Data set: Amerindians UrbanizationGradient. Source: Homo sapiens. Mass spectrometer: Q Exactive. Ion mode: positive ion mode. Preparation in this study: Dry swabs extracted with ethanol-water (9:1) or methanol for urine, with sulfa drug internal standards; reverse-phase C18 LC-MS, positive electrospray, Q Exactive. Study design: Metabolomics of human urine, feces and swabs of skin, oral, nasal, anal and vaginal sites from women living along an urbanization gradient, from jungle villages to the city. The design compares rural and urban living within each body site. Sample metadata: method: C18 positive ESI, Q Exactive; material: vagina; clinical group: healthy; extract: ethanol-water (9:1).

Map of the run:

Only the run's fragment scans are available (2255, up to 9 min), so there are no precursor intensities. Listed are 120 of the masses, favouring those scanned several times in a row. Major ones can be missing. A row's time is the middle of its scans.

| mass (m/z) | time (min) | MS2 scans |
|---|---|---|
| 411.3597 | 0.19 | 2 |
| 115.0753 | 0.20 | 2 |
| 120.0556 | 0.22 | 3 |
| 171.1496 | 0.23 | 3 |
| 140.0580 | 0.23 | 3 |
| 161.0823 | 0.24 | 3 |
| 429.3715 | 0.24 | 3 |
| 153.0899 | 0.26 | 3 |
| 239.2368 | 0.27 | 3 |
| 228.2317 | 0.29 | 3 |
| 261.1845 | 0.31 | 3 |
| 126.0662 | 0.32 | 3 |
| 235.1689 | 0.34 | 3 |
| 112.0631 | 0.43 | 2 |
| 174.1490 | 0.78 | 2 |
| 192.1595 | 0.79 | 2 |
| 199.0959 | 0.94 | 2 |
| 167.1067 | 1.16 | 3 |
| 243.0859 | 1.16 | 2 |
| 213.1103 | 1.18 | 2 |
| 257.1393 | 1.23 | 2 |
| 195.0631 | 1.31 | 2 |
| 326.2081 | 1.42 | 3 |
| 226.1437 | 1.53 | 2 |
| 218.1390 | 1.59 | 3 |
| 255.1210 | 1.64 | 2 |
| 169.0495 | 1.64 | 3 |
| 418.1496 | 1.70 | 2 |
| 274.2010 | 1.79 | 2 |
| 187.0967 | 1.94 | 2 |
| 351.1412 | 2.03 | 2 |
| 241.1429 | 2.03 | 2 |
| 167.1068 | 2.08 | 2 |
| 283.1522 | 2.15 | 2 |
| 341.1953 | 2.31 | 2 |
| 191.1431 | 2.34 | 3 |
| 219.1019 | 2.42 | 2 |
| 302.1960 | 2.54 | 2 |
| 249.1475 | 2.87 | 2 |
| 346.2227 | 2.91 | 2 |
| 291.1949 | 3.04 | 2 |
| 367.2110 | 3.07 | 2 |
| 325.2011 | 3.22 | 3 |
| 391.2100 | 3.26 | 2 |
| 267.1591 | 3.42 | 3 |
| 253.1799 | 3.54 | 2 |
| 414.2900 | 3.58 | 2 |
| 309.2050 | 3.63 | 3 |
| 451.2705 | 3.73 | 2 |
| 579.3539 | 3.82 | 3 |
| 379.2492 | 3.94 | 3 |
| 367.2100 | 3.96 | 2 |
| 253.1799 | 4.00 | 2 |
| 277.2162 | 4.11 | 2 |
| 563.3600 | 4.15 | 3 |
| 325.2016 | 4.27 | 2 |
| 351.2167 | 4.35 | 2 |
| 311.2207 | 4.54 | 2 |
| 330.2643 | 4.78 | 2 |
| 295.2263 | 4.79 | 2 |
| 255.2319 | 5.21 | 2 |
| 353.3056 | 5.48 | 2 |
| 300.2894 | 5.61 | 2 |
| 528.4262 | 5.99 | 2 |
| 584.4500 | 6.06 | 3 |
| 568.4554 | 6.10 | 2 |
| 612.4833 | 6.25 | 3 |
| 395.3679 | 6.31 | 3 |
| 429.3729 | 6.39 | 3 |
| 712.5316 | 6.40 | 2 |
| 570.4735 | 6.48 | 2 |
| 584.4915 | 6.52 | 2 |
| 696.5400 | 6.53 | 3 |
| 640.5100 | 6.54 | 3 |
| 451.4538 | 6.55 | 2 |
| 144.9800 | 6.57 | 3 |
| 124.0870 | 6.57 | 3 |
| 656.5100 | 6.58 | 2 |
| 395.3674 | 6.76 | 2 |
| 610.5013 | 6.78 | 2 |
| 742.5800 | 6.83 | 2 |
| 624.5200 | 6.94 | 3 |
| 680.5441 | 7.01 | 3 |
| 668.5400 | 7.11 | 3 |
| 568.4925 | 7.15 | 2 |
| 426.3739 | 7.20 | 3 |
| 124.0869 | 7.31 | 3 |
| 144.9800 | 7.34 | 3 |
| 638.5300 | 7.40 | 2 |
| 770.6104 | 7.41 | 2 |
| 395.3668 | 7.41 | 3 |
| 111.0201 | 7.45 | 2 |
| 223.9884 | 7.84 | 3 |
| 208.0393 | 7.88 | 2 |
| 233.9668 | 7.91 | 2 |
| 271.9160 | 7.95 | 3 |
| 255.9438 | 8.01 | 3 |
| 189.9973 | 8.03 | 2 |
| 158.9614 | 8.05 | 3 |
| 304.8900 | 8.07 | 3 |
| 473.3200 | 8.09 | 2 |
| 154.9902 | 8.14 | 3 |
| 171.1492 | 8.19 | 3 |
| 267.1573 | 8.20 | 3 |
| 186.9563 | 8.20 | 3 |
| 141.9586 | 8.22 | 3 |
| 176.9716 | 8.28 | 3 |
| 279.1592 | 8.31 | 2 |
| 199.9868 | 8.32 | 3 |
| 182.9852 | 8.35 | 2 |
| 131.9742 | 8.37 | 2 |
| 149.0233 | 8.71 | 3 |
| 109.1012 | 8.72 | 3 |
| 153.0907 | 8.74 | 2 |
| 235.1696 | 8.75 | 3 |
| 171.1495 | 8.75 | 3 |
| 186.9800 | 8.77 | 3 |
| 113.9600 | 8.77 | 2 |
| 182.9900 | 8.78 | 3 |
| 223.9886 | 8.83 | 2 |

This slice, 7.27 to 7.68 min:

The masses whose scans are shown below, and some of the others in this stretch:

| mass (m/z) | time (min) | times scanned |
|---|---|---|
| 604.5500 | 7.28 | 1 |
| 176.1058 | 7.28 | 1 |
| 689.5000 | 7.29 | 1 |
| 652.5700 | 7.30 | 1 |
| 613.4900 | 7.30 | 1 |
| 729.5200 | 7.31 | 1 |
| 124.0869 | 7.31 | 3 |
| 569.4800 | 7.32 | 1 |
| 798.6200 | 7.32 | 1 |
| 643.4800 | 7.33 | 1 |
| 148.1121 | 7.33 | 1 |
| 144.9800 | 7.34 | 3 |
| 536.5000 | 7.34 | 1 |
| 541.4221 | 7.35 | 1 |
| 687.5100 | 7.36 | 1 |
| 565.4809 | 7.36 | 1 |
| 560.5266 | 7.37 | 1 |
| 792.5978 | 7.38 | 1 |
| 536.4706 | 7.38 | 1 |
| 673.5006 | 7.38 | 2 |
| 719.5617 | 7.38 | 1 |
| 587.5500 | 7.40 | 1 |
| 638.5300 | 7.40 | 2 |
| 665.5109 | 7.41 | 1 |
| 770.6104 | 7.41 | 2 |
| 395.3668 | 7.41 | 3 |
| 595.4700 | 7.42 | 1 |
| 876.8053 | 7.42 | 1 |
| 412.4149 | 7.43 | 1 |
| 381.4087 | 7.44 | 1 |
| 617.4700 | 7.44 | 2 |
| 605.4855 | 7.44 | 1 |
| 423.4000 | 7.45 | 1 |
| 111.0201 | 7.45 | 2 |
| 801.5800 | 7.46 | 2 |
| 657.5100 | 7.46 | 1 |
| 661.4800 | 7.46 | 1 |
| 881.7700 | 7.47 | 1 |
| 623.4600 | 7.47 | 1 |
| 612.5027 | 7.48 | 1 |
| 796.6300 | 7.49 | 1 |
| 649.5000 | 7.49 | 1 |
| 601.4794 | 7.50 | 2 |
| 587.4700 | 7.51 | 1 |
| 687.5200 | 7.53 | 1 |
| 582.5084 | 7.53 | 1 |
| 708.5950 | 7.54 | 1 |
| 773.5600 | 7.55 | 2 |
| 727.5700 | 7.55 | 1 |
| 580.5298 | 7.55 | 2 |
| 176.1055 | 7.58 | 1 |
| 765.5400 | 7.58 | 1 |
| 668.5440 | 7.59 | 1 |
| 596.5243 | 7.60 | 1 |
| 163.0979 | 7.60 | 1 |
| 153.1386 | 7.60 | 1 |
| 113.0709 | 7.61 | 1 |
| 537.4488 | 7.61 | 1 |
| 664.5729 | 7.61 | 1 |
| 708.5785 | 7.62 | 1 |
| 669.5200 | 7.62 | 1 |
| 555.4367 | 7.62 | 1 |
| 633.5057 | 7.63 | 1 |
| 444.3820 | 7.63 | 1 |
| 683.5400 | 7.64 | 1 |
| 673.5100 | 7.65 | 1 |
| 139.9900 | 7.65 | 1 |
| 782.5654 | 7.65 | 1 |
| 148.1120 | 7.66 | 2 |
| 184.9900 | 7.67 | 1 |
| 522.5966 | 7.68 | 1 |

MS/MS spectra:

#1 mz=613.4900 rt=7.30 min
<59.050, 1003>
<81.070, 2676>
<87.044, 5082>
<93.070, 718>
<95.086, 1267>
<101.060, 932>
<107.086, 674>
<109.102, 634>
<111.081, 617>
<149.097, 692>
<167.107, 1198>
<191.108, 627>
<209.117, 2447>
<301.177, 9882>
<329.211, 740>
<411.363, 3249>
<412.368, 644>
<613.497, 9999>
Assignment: Low-mass fragments fit 149.097 C10H13O+, 111.081 C7H11O+, 109.102 C8H13+, 107.086 C8H11+, 95.086 C7H11+, 93.070 C7H9+, 87.044 C4H7O2+, 81.070 C6H9+, 59.050 C3H7O+.

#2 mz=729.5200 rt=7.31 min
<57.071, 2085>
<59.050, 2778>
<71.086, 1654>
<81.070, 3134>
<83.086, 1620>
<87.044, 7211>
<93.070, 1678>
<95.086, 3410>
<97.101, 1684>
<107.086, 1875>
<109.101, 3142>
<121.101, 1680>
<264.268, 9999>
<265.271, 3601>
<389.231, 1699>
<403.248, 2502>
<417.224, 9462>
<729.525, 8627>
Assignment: Low-mass fragments fit 109.101 C8H13+, 107.086 C8H11+, 97.101 C7H13+, 95.086 C7H11+, 93.070 C7H9+, 87.044 C4H7O2+, 83.086 C6H11+, 81.070 C6H9+, 71.086 C5H11+, 59.050 C3H7O+, 57.071 C4H9+.

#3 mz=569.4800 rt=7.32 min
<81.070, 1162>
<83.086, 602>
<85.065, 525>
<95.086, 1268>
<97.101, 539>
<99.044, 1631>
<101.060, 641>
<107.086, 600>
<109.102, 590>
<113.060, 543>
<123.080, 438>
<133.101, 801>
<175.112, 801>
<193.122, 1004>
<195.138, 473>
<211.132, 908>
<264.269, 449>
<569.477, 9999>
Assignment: Low-mass fragments fit 113.060 C6H9O2+, 109.102 C8H13+, 107.086 C8H11+, 97.101 C7H13+, 95.086 C7H11+, 85.065 C5H9O+, 83.086 C6H11+, 81.070 C6H9+.

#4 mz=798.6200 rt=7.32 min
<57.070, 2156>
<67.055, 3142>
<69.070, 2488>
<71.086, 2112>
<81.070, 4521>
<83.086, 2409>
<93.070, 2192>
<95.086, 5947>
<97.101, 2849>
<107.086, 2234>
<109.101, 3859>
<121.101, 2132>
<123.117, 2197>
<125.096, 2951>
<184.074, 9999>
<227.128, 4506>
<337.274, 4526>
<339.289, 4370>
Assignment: Low-mass fragments fit 123.117 C9H15+, 109.101 C8H13+, 107.086 C8H11+, 97.101 C7H13+, 95.086 C7H11+, 93.070 C7H9+, 83.086 C6H11+, 81.070 C6H9+, 71.086 C5H11+, 69.070 C5H9+, 67.055 C5H7+, 57.070 C4H9+.

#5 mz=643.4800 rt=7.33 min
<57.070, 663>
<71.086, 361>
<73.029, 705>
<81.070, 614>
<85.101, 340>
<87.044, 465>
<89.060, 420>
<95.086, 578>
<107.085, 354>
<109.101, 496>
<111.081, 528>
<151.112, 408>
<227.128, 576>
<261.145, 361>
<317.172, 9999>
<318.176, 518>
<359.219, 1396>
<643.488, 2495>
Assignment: Best ion formula, uncertain: C32H68NO11+. What was isolated is the M+1 isotope of that ion.

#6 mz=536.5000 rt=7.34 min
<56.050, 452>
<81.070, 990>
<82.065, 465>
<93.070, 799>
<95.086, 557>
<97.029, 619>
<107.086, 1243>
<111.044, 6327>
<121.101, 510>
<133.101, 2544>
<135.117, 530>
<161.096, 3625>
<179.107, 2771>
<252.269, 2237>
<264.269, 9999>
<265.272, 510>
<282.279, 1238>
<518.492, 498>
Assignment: Low-mass fragments fit 135.117 C10H15+, 107.086 C8H11+, 97.029 C5H5O2+, 95.086 C7H11+, 93.070 C7H9+, 81.070 C6H9+.

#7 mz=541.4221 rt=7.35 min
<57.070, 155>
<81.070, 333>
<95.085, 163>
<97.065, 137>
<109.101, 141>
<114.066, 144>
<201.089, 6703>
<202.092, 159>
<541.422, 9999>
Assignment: Best ion formula, uncertain: C33H58NaO4+. This ion alone may not settle the call.
Peaks:
- 541.422 = precursor
- 201.089 = C11H14NaO2+
- 81.070 = C6H9+

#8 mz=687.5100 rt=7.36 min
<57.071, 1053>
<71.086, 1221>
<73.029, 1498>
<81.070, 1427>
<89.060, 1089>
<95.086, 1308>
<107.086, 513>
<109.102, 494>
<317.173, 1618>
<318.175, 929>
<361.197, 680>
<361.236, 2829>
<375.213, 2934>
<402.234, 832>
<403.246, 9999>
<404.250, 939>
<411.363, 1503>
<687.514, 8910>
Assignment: Low-mass fragments fit 107.086 C8H11+, 95.086 C7H11+, 89.060 C4H9O2+, 81.070 C6H9+, 73.029 C3H5O2+, 71.086 C5H11+, 57.071 C4H9+.

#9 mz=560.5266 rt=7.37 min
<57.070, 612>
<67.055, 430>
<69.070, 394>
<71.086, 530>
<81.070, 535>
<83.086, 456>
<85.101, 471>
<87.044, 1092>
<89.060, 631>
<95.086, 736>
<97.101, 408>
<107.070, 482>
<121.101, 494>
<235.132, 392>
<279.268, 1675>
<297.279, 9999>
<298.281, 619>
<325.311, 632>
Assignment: Low-mass fragments fit 95.086 C7H11+, 89.060 C4H9O2+, 87.044 C4H7O2+, 81.070 C6H9+, 71.086 C5H11+, 57.070 C4H9+. Ranked ion formulas (unconfirmed): C33H70NO5+ 0.24.

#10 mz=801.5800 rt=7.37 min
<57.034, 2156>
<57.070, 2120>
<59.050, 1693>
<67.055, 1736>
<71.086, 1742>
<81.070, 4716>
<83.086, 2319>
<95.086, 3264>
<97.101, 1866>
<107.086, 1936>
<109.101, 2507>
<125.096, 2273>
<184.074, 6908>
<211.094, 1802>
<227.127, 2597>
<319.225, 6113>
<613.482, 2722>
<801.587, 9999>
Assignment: Low-mass fragments fit 109.101 C8H13+, 107.086 C8H11+, 97.101 C7H13+, 95.086 C7H11+, 83.086 C6H11+, 81.070 C6H9+, 71.086 C5H11+, 67.055 C5H7+, 59.050 C3H7O+, 57.070 C4H9+, 57.034 C3H5O+.

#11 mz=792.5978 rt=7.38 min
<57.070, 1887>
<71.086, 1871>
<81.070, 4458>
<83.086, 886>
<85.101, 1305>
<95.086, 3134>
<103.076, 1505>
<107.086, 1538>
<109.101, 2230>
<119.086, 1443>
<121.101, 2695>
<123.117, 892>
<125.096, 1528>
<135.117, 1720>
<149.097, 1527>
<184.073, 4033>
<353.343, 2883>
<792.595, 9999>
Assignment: Low-mass fragments fit 149.097 C10H13O+, 135.117 C10H15+, 123.117 C9H15+, 119.086 C9H11+, 109.101 C8H13+, 107.086 C8H11+, 103.076 C5H11O2+, 95.086 C7H11+, 85.101 C6H13+, 83.086 C6H11+, 81.070 C6H9+, 71.086 C5H11+, 57.070 C4H9+.

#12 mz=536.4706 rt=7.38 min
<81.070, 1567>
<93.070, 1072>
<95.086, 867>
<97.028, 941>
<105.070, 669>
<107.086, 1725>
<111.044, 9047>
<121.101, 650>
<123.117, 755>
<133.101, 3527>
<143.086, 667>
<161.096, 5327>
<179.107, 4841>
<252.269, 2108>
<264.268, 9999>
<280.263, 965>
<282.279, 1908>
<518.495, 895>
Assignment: Best ion formula, uncertain: C33H62NO4+.
Peaks:
- 282.279 = C18H36NO+
- 280.263 = C18H34NO+
- 264.268 = C18H34N+
- 252.269 = C17H34N+
- 179.107 = C11H15O2+
- 161.096 = C11H13O+
- 143.086 = C11H11+
- 123.117 = C9H15+
- 111.044 = C6H7O2+
- 107.086 = C8H11+
- 105.070 = C8H9+
- 97.028 = C5H5O2+
- 95.086 = C7H11+
- 93.070 = C7H9+
- 81.070 = C6H9+

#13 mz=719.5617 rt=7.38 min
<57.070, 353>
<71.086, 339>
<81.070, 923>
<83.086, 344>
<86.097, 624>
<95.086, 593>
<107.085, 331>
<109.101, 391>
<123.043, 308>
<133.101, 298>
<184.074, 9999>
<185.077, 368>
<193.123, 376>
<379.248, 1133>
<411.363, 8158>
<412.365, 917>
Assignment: Low-mass fragments fit 95.086 C7H11+, 86.097 C5H12N+, 81.070 C6H9+.

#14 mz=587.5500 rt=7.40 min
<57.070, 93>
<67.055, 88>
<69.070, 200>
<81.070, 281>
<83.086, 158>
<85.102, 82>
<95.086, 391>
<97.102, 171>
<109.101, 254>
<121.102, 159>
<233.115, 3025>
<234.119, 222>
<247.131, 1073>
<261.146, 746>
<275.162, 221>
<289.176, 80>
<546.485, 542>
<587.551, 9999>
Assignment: Best ion formula, uncertain: C36H72N2NaO2+. This ion alone may not settle the call.

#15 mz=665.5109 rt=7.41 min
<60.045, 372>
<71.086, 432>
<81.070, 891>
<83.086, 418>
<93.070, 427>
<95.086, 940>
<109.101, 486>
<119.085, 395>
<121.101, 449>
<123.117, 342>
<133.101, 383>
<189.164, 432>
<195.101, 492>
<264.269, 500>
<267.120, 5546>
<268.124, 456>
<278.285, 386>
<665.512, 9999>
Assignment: Low-mass fragments fit 123.117 C9H15+, 119.085 C9H11+, 109.101 C8H13+, 95.086 C7H11+, 93.070 C7H9+, 83.086 C6H11+, 81.070 C6H9+, 71.086 C5H11+, 60.045 C2H6NO+. Ranked ion formulas (unconfirmed): C38H69N2O7+ 0.31.

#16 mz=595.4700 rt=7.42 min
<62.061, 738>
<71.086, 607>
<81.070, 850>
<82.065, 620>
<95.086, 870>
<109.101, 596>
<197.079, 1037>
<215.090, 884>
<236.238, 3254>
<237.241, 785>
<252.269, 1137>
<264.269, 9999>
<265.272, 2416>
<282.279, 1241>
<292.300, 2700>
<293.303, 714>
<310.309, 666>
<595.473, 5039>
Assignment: Low-mass fragments fit 109.101 C8H13+, 95.086 C7H11+, 82.065 C5H8N+, 81.070 C6H9+, 71.086 C5H11+, 62.061 C2H8NO+.

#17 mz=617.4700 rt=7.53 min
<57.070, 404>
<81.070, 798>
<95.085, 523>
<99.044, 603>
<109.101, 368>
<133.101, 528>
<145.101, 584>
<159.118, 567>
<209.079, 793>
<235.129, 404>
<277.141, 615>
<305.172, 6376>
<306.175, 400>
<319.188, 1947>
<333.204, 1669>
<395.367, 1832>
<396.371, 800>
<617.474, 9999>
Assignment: Low-mass fragments fit 159.118 C12H15+, 145.101 C11H13+, 109.101 C8H13+, 95.085 C7H11+, 81.070 C6H9+, 57.070 C4H9+.

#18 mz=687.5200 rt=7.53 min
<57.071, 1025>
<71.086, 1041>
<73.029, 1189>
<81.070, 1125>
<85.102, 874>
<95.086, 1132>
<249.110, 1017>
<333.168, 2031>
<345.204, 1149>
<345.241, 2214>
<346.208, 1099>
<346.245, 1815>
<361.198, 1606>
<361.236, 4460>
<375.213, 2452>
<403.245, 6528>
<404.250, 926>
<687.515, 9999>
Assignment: Low-mass fragments fit 95.086 C7H11+, 85.102 C6H13+, 81.070 C6H9+, 73.029 C3H5O2+, 71.086 C5H11+, 57.071 C4H9+.

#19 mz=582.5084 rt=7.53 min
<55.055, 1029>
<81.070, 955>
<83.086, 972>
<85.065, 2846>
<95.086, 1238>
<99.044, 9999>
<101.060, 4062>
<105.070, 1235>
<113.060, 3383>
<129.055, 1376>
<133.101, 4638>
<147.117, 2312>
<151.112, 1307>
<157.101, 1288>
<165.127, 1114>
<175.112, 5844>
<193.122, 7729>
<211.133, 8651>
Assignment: Ranked ion formulas (unconfirmed): C35H68NO5+ 0.88. The first would be C35H64O5 as [M+NH4]+. Under C35H68NO5+: assigned ions: 211.133 C12H19O3+, 193.122 C12H17O2+, 175.112 C12H15O+, 165.127 C11H17O+, 157.101 C12H13+, 151.112 C10H15O+, 147.117 C11H15+, 129.055 C6H9O3+, 113.060 C6H9O2+, 105.070 C8H9+, 101.060 C5H9O2+, 99.044 C5H7O2+, 95.086 C7H11+, 85.065 C5H9O+, 83.086 C6H11+, 81.070 C6H9+, 55.055 C4H7+.

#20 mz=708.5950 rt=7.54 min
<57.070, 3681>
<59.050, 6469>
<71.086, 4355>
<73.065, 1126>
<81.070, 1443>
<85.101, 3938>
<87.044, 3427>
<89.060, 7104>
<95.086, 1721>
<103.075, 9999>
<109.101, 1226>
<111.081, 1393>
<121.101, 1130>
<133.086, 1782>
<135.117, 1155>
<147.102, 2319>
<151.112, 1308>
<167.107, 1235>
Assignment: Low-mass fragments fit 135.117 C10H15+, 109.101 C8H13+, 95.086 C7H11+, 89.060 C4H9O2+, 87.044 C4H7O2+, 85.101 C6H13+, 81.070 C6H9+, 73.065 C4H9O+, 71.086 C5H11+, 59.050 C3H7O+, 57.070 C4H9+. Often a marker: 89.060 (polyethylene glycol unit); isomers are possible.

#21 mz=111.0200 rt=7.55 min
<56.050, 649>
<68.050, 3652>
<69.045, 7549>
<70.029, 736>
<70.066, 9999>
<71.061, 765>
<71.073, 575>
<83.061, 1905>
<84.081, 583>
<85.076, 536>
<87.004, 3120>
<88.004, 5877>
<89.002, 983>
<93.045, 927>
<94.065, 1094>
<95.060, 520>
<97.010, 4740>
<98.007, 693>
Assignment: Not annotated.

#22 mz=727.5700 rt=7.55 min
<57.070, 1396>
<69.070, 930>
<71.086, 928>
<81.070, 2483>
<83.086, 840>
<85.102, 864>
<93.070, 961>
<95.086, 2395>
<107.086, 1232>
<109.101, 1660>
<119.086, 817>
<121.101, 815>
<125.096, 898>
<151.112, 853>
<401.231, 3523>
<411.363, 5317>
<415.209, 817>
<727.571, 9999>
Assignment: Low-mass fragments fit 151.112 C10H15O+, 119.086 C9H11+, 109.101 C8H13+, 107.086 C8H11+, 95.086 C7H11+, 93.070 C7H9+, 85.102 C6H13+, 83.086 C6H11+, 81.070 C6H9+, 71.086 C5H11+, 69.070 C5H9+, 57.070 C4H9+.

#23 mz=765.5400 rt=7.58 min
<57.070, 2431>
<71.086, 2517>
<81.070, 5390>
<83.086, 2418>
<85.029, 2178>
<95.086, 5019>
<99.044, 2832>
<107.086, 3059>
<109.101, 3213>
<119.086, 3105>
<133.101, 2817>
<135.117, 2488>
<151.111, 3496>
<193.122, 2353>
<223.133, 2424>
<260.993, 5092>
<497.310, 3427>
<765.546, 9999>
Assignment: Best ion formula, uncertain: C42H79NaO8P+. This ion alone may not settle the call.
Peaks:
- 765.546 = precursor
- 223.133 = C13H19O3+
- 193.122 = C12H17O2+
- 151.111 = C10H15O+
- 135.117 = C10H15+
- 119.086 = C9H11+
- 109.101 = C8H13+
- 107.086 = C8H11+
- 99.044 = C5H7O2+
- 95.086 = C7H11+
- 85.029 = C4H5O2+
- 83.086 = C6H11+
- 81.070 = C6H9+
- 71.086 = C5H11+
- 57.070 = C4H9+

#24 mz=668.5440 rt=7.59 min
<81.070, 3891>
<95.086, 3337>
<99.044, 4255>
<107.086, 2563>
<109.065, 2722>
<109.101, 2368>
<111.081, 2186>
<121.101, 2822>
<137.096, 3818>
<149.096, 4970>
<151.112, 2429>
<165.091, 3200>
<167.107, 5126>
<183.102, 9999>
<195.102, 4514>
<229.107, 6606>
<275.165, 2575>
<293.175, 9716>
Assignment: Ranked ion formulas (unconfirmed): C39H74NO7+ 0.54. Under C39H74NO7+: assigned ions: 293.175 C17H25O4+, 275.165 C17H23O3+, 229.107 C11H17O5+, 195.102 C11H15O3+, 183.102 C10H15O3+, 167.107 C10H15O2+, 165.091 C10H13O2+, 151.112 C10H15O+, 149.096 C10H13O+, 137.096 C9H13O+, 111.081 C7H11O+, 109.101 C8H13+, 109.065 C7H9O+, 107.086 C8H11+, 99.044 C5H7O2+, 95.086 C7H11+, 81.070 C6H9+.

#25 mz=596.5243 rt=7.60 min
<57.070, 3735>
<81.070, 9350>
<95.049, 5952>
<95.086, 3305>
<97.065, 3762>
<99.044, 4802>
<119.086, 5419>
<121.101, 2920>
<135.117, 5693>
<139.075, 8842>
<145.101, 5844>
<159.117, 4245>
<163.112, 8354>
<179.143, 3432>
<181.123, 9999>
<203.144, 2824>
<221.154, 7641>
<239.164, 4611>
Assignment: Best ion formula, uncertain: C36H70NO5+. This ion alone may not settle the call.
Peaks:
- 239.164 = C14H23O3+
- 221.154 = C14H21O2+
- 203.144 = C14H19O+
- 181.123 = C11H17O2+
- 179.143 = C12H19O+
- 163.112 = C11H15O+
- 159.117 = C12H15+
- 145.101 = C11H13+
- 139.075 = C8H11O2+
- 135.117 = C10H15+
- 119.086 = C9H11+
- 99.044 = C5H7O2+
- 97.065 = C6H9O+
- 95.086 = C7H11+
- 95.049 = C6H7O+
- 81.070 = C6H9+
- 57.070 = C4H9+

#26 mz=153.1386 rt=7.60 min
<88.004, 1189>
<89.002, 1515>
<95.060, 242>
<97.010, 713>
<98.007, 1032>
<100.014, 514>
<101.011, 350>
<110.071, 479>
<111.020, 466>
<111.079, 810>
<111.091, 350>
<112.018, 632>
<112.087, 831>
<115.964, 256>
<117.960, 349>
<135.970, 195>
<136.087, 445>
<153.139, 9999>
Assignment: The ion is C9H17N2+. This scan alone may not settle the call.

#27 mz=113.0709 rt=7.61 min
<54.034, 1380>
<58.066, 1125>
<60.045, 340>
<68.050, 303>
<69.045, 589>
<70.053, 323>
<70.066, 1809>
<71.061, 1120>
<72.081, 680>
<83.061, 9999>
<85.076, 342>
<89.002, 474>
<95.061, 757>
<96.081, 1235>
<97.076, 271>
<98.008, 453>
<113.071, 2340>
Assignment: C5H9N2O+; most likely C5H8N2O as [M+H]+. No structure assigned.
Peaks:
- 113.071 = precursor
- 95.061 = C5H7N2+ (loss of H2O)
- 83.061 = C4H7N2+ (loss of CH2O)
- 71.061 = C3H7N2+ (loss of C2H2O)
- 70.066 = C4H8N+ (loss of HNCO)
- 69.045 = C3H5N2+ (loss of C2H4O)
- 58.066 = C3H8N+ (loss of C2HNO)
- 54.034 = C3H4N+ (loss of C2H5NO)

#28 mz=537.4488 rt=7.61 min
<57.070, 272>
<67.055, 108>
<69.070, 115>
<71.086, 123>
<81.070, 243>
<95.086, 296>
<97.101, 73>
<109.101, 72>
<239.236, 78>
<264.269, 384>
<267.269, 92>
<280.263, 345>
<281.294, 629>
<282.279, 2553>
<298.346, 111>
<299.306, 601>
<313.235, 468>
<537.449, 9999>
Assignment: Low-mass fragments fit 95.086 C7H11+, 81.070 C6H9+, 57.070 C4H9+.

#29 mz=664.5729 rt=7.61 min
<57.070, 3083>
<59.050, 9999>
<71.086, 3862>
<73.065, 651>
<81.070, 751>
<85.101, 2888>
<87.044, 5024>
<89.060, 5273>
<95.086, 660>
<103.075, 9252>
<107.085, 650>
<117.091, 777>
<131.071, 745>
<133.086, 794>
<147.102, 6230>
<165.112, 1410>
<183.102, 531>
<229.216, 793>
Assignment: Low-mass fragments fit 131.071 C6H11O3+, 107.085 C8H11+, 95.086 C7H11+, 89.060 C4H9O2+, 87.044 C4H7O2+, 85.101 C6H13+, 81.070 C6H9+, 73.065 C4H9O+, 71.086 C5H11+, 59.050 C3H7O+, 57.070 C4H9+. Often a marker: 89.060 (polyethylene glycol unit); isomers are possible. Ranked ion formulas (unconfirmed): C37H78NO8+ 0.45.

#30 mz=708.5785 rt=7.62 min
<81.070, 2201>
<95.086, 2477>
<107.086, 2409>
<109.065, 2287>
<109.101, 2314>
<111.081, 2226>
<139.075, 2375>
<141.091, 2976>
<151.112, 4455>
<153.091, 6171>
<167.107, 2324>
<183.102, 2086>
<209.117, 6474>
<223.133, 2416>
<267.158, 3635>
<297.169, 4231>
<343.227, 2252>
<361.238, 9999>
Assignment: Ranked ion formulas (unconfirmed): C42H78NO7+ 0.83. The first would be C42H77NO7 as [M+H]+. Under C42H78NO7+: peaks explained: 361.238 C22H33O4+, 343.227 C22H31O3+, 297.169 C16H25O5+, 267.158 C15H23O4+, 223.133 C13H19O3+, 209.117 C12H17O3+, 183.102 C10H15O3+, 167.107 C10H15O2+, 153.091 C9H13O2+, 151.112 C10H15O+, 141.091 C8H13O2+, 139.075 C8H11O2+, 111.081 C7H11O+, 109.101 C8H13+, 109.065 C7H9O+, 107.086 C8H11+, 95.086 C7H11+, 81.070 C6H9+.

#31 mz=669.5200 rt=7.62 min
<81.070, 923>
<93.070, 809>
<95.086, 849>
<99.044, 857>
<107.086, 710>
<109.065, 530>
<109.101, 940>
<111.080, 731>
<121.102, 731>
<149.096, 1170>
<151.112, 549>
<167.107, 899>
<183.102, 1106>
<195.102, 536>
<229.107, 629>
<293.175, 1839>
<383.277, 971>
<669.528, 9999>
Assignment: Low-mass fragments fit 151.112 C10H15O+, 149.096 C10H13O+, 109.101 C8H13+, 107.086 C8H11+, 99.044 C5H7O2+, 95.086 C7H11+, 93.070 C7H9+, 81.070 C6H9+. Ranked ion formulas (unconfirmed): C41H69N2O5+ 0.27.

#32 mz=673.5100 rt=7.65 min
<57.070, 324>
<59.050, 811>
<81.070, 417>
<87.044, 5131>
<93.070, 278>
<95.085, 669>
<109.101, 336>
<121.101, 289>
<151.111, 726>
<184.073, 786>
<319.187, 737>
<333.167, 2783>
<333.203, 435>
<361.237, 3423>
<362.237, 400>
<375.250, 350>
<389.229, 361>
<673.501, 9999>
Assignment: Low-mass fragments fit 109.101 C8H13+, 95.085 C7H11+, 93.070 C7H9+, 87.044 C4H7O2+, 81.070 C6H9+, 59.050 C3H7O+, 57.070 C4H9+.

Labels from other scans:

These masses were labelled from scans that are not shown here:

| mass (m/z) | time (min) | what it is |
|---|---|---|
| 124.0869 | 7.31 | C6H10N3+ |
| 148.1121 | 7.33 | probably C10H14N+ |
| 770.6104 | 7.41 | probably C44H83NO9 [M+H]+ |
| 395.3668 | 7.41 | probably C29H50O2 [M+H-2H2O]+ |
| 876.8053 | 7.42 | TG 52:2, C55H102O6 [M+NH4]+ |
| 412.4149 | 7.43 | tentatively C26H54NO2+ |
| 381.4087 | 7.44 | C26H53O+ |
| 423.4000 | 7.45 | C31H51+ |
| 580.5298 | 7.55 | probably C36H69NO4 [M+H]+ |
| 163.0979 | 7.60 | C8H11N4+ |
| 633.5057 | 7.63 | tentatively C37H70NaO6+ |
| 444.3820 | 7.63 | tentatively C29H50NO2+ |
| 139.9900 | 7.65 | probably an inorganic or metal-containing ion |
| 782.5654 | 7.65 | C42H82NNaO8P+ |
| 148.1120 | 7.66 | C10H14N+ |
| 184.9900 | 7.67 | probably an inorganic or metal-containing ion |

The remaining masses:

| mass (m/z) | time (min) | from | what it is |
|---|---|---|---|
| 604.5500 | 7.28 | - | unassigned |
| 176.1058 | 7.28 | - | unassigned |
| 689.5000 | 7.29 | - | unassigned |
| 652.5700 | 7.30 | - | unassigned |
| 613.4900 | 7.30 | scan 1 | unassigned |
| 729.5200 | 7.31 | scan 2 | unassigned |
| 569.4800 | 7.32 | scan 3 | unassigned |
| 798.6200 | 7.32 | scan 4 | unassigned |
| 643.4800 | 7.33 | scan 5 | perhaps an isotope peak of C32H68NO11+ |
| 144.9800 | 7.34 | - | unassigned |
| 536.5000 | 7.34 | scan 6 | unassigned |
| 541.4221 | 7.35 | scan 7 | tentatively C33H58NaO4+ |
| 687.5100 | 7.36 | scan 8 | unassigned |
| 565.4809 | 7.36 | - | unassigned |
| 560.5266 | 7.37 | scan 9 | unassigned |
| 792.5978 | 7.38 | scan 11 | unassigned |
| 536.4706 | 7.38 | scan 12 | tentatively C33H62NO4+ |
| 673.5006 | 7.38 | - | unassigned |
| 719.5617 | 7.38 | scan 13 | unassigned |
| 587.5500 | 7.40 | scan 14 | tentatively C36H72N2NaO2+ |
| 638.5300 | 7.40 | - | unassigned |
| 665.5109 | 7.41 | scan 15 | unassigned |
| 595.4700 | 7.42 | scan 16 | unassigned |
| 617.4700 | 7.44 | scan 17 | unassigned |
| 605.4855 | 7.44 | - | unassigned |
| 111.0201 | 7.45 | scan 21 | unassigned |
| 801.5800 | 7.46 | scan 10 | unassigned |
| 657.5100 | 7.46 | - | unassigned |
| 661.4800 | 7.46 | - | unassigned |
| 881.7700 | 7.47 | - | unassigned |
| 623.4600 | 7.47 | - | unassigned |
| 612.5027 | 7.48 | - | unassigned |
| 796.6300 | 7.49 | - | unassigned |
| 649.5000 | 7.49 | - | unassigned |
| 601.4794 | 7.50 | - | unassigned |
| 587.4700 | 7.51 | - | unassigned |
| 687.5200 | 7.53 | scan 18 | unassigned |
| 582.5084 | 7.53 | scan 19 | unassigned |
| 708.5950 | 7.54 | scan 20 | unassigned |
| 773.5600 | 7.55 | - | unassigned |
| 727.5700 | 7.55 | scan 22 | unassigned |
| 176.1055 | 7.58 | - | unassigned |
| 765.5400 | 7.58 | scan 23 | tentatively C42H79NaO8P+ |
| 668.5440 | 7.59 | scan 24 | unassigned |
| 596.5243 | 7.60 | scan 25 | tentatively C36H70NO5+ |
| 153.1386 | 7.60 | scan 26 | probably C9H17N2+ |
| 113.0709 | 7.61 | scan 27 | probably C5H8N2O [M+H]+ |
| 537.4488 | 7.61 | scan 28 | unassigned |
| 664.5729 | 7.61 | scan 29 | unassigned |
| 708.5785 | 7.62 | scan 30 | unassigned |
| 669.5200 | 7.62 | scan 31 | unassigned |
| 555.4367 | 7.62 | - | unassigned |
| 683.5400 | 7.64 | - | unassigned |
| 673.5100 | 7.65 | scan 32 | unassigned |
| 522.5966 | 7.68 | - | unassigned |